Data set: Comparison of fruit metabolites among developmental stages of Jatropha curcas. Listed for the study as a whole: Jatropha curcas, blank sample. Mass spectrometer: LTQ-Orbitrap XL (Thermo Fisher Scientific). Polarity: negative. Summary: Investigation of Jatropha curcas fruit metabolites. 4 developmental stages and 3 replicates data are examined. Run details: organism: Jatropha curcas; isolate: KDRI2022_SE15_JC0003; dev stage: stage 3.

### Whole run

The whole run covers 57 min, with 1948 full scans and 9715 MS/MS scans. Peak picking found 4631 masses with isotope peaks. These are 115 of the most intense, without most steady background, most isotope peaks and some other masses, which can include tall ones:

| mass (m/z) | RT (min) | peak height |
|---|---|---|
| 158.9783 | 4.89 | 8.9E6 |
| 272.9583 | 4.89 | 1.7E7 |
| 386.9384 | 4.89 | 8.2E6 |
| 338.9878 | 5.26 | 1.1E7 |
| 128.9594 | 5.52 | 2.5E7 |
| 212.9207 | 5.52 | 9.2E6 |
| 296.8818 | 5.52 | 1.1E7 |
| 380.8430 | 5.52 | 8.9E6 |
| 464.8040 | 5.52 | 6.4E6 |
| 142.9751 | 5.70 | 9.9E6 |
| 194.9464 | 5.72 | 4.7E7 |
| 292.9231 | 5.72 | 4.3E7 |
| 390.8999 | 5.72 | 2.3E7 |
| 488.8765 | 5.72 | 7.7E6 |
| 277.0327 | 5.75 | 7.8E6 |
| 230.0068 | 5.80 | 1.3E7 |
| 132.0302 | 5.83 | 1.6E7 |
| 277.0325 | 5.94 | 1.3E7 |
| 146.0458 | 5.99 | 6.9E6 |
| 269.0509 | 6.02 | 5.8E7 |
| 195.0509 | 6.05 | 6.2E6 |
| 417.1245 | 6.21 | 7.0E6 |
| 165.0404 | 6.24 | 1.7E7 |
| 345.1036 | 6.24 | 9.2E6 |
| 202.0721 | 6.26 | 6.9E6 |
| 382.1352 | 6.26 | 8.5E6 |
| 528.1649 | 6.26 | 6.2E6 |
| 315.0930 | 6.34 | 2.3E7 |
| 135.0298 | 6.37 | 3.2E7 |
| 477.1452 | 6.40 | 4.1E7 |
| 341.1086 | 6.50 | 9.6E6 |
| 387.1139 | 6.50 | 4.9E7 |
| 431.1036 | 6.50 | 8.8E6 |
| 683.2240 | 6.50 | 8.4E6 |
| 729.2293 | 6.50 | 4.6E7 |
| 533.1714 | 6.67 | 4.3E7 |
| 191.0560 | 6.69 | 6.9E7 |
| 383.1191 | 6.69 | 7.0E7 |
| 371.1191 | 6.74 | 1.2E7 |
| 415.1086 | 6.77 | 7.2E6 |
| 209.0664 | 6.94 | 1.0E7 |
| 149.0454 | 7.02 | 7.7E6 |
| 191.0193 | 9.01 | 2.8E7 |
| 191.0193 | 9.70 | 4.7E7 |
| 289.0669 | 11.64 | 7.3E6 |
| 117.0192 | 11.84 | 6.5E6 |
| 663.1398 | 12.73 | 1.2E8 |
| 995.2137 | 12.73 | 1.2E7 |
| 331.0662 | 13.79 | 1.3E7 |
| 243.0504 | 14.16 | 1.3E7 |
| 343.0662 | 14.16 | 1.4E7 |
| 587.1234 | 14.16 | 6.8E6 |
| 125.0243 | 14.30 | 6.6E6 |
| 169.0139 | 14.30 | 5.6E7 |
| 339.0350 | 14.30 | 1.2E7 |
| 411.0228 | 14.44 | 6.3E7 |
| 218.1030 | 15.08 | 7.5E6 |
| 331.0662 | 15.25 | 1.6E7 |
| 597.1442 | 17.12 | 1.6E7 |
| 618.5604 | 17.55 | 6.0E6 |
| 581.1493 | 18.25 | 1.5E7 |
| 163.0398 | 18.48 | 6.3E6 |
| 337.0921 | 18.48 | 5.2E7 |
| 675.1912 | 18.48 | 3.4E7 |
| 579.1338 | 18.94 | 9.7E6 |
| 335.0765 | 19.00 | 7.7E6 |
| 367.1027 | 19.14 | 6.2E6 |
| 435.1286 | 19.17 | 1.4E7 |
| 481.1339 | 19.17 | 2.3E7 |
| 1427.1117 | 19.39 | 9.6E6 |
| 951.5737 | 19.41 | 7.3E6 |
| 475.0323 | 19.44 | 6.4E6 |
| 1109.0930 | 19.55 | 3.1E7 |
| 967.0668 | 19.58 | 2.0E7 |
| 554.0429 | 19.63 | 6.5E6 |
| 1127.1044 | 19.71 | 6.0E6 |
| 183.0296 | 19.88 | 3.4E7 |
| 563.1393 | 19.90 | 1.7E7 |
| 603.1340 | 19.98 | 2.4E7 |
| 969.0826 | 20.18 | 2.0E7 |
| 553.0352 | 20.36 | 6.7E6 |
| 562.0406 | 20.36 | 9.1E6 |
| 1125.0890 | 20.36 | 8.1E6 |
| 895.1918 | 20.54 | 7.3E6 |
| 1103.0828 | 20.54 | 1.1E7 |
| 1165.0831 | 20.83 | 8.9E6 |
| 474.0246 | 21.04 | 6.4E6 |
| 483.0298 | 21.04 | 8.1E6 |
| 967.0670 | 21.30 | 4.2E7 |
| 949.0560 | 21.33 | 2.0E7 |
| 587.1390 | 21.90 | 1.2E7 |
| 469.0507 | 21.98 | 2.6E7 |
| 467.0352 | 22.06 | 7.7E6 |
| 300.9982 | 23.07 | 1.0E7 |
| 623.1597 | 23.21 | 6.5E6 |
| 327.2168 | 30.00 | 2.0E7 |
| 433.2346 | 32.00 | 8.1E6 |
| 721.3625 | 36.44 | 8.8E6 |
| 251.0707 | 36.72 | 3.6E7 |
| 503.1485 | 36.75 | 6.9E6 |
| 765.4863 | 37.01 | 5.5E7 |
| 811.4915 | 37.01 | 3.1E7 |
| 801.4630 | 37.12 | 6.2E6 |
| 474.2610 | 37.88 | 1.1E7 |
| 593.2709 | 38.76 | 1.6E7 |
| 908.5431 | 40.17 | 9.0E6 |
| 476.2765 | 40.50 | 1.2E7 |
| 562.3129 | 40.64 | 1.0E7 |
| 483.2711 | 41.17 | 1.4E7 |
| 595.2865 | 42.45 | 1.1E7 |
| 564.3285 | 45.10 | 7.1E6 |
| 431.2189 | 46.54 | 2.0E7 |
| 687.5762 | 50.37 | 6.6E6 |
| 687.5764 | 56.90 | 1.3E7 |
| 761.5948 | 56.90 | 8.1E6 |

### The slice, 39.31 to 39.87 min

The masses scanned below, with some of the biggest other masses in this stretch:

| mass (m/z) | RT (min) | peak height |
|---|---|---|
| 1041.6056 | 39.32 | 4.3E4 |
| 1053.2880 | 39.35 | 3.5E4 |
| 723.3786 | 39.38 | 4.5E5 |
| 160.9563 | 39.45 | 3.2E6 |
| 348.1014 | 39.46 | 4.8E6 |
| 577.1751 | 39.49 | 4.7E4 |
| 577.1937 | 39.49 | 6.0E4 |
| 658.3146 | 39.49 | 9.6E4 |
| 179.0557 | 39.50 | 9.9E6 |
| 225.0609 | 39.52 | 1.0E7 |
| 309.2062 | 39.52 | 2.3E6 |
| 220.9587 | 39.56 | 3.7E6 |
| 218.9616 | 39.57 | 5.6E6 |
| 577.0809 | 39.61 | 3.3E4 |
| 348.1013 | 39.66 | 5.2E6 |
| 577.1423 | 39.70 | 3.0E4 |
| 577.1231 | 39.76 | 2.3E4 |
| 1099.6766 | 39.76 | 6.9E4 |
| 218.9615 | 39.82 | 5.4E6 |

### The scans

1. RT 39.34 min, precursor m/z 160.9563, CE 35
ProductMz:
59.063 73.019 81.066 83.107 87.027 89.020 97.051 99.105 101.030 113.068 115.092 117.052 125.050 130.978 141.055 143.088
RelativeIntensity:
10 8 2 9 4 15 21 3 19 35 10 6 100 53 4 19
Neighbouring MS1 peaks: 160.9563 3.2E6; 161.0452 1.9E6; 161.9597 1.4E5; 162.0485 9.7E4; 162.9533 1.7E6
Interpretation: Ion formula probably C6H3Cl2O-. May be an in-source fragment. Much of the strong signal is not assigned to this ion.

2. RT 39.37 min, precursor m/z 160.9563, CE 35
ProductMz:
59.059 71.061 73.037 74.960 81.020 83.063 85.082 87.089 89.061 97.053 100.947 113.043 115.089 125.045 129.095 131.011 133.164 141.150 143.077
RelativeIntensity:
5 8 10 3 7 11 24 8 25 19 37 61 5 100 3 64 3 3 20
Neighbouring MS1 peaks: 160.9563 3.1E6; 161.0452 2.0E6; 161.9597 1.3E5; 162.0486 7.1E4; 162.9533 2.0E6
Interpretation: Ion formula probably C6H3Cl2O-. May be an in-source fragment. Much of the strong signal is not assigned to this ion.

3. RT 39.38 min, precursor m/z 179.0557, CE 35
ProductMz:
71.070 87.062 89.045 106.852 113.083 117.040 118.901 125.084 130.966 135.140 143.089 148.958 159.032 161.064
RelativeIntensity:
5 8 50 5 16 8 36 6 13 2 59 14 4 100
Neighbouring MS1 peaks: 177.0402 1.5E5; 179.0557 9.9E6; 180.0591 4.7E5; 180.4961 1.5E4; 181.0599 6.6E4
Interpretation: Ion formula probably C6H11O6-. A better scan would help confirm this. Much of the strong signal is not assigned to this ion.

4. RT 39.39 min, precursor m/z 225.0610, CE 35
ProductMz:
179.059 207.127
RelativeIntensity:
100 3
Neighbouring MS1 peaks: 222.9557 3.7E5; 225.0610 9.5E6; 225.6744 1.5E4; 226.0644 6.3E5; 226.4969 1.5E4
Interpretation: Ion formula probably C7H13O8-. A better scan would help confirm this.

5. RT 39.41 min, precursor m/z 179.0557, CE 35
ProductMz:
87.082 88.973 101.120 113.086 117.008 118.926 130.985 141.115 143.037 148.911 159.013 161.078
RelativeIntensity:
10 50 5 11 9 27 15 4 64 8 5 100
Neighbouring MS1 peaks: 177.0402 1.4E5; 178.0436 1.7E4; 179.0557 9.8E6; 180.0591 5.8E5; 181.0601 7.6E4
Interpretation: Ion formula probably C6H11O6-. A better scan would help confirm this. Much of the strong signal is not assigned to this ion.

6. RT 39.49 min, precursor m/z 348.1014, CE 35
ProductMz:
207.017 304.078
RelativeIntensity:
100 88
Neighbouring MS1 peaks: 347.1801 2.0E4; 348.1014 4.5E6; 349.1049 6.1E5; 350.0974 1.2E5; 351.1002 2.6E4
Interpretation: Tentatively Ampicillin, CC1(C)SC2C(NC(=O)C(N)c3ccccc3)C(=O)N2C1C(=O)O or a related isomer (C16H19N3O4S, [M-H]-). A better scan would help confirm this. Confidence 0.56.
Annotated peaks: 304.078 = C14H14N3O3S- loss of C2H4O

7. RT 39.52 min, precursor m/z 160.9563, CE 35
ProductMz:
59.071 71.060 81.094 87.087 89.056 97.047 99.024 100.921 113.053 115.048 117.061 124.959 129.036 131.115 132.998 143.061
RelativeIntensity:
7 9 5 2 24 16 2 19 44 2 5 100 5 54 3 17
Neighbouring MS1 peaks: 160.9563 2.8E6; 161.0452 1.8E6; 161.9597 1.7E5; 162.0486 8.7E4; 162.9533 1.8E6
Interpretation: Ion formula probably C6H3Cl2O-. May be an in-source fragment. Much of the strong signal is not assigned to this ion.

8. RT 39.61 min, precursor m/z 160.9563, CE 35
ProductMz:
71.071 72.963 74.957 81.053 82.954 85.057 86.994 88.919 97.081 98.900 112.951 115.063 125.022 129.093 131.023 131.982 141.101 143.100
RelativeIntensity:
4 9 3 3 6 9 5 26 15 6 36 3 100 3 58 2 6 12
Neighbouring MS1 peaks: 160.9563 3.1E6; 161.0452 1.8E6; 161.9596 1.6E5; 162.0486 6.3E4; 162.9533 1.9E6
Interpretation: Ion formula probably C6H3Cl2O-. A better scan would help confirm this. Much of the strong signal is not assigned to this ion.

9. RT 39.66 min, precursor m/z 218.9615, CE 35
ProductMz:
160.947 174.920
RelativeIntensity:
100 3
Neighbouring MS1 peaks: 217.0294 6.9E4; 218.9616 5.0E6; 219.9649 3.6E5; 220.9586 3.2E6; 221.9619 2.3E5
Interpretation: Composition C8H5Cl2O3-; not identified further. A better scan would help confirm this. Much of the strong signal is not assigned to this ion.

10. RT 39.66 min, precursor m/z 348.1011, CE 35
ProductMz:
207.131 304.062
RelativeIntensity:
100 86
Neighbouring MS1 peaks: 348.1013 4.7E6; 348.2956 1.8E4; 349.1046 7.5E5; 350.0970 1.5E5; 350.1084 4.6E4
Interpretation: Ion formula probably C16H18N3O4S-. A better scan would help confirm this. Much of the strong signal is not assigned to this ion.

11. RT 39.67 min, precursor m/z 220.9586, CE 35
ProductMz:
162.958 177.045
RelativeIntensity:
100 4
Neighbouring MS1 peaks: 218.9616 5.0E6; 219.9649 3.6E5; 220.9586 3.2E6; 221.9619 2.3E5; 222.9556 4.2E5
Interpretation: Composition C8H5Cl2O3-; not identified further. The selected precursor is its M+2 isotope peak.

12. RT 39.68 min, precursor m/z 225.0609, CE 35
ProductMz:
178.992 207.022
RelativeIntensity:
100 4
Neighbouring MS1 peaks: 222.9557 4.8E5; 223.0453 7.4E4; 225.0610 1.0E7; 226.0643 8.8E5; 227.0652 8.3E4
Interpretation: Ion formula probably C7H13O8-. Much of the strong signal is not assigned to this ion.

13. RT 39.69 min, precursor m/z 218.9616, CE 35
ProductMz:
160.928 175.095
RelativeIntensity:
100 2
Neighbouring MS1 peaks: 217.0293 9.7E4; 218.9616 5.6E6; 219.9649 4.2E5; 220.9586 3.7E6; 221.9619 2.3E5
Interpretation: Composition C8H5Cl2O3-; not identified further. A better scan would help confirm this. Much of the strong signal is not assigned to this ion.

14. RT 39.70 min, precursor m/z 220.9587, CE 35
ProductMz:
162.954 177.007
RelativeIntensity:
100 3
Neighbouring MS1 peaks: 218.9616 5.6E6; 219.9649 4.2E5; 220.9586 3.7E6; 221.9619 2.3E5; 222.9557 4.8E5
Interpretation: Composition C8H5Cl2O3-; not identified further. The selected precursor is its M+2 isotope peak.

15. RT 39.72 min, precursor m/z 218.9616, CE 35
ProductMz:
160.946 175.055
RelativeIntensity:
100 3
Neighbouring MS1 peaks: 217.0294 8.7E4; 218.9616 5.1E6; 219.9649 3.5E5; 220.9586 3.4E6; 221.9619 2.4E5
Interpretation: Ion formula probably C8H5Cl2O3-. A better scan would help confirm this. Much of the strong signal is not assigned to this ion.

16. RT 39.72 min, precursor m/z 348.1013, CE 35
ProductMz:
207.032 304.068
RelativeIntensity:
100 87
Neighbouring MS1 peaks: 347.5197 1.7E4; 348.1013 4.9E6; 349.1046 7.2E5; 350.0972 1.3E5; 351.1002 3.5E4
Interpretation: Tentatively Ampicillin, CC1(C)SC2C(NC(=O)C(N)c3ccccc3)C(=O)N2C1C(=O)O or a related isomer (C16H19N3O4S, [M-H]-). A better scan would help confirm this. Confidence 0.56.
Annotated peaks: 304.068 = C15H14NO4S- loss of CH4N2

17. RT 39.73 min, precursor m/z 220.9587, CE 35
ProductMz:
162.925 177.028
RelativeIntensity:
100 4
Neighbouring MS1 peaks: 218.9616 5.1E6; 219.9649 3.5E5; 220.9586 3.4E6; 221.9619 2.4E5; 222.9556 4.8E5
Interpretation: Ion formula probably C8H5Cl2O3-. The selected precursor is its M+2 isotope peak.

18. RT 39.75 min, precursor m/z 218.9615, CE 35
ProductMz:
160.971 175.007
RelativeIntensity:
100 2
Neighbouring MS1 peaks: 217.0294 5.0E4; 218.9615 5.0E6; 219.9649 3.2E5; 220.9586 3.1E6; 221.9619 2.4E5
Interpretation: Ion formula probably C8H5Cl2O3-. A better scan would help confirm this. Much of the strong signal is not assigned to this ion.

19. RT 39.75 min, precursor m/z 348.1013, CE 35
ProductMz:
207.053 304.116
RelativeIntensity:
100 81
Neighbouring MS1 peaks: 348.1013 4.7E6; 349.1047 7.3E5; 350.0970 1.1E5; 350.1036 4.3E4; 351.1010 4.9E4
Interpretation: Tentatively Ampicillin, CC1(C)SC2C(NC(=O)C(N)c3ccccc3)C(=O)N2C1C(=O)O or a related isomer (C16H19N3O4S, [M-H]-). A better scan would help confirm this. Confidence 0.56.
Annotated peaks: 304.116 = C15H18N3O2S- loss of CO2

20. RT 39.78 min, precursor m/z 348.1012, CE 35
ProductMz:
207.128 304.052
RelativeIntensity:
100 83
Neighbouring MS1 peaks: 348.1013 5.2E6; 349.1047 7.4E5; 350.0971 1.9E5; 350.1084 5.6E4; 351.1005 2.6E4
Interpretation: Ion formula probably C16H18N3O4S-. A better scan would help confirm this.

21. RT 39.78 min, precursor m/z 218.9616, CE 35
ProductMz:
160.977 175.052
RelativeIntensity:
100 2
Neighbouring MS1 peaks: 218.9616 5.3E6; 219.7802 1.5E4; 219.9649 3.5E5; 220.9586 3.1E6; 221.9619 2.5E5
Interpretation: Ion formula probably C8H5Cl2O3-. Much of the strong signal is not assigned to this ion.

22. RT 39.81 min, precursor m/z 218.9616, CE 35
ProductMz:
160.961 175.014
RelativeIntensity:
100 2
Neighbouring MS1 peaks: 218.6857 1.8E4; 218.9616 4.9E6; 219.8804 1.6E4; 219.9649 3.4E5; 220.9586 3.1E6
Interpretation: Composition C8H5Cl2O3-; not identified further. A better scan would help confirm this. Much of the strong signal is not assigned to this ion.

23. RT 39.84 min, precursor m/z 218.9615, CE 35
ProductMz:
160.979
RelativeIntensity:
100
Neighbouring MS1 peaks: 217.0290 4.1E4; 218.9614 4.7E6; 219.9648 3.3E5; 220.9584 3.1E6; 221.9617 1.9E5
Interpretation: Ion formula probably C8H5Cl2O3-. Much of the strong signal is not assigned to this ion.

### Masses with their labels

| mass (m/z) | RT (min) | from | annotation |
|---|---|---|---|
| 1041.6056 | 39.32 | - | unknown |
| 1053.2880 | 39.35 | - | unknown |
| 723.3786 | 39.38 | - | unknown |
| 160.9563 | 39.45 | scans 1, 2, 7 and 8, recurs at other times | tentatively C6H3Cl2O- (the spectrum may be mixed) (perhaps background, or a peak's tail) |
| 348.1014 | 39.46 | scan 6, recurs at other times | tentatively Ampicillin or an isomer, C16H19N3O4S [M-H]- (perhaps background, or a peak's tail) |
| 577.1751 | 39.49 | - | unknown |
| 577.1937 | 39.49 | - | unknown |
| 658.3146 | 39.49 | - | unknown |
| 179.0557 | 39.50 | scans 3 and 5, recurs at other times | tentatively C6H11O6- (the spectrum may be mixed) (perhaps background, or a peak's tail) |
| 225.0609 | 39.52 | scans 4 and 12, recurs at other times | tentatively C7H13O8- (perhaps background, or a peak's tail) |
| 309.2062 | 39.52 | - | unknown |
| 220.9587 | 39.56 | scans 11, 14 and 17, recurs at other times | perhaps an isotope peak of C8H5Cl2O3- (perhaps background, or a peak's tail) |
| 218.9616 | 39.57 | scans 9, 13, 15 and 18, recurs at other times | probably C8H5Cl2O3- (the spectrum may be mixed) (perhaps background, or a peak's tail) |
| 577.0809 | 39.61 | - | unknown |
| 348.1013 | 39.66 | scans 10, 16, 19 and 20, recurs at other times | tentatively Ampicillin or an isomer, C16H19N3O4S [M-H]- (perhaps background, or a peak's tail) |
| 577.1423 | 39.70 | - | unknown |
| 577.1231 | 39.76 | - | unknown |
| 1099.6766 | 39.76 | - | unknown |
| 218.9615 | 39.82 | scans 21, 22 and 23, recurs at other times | tentatively C8H5Cl2O3- (the spectrum may be mixed) (perhaps background, or a peak's tail) |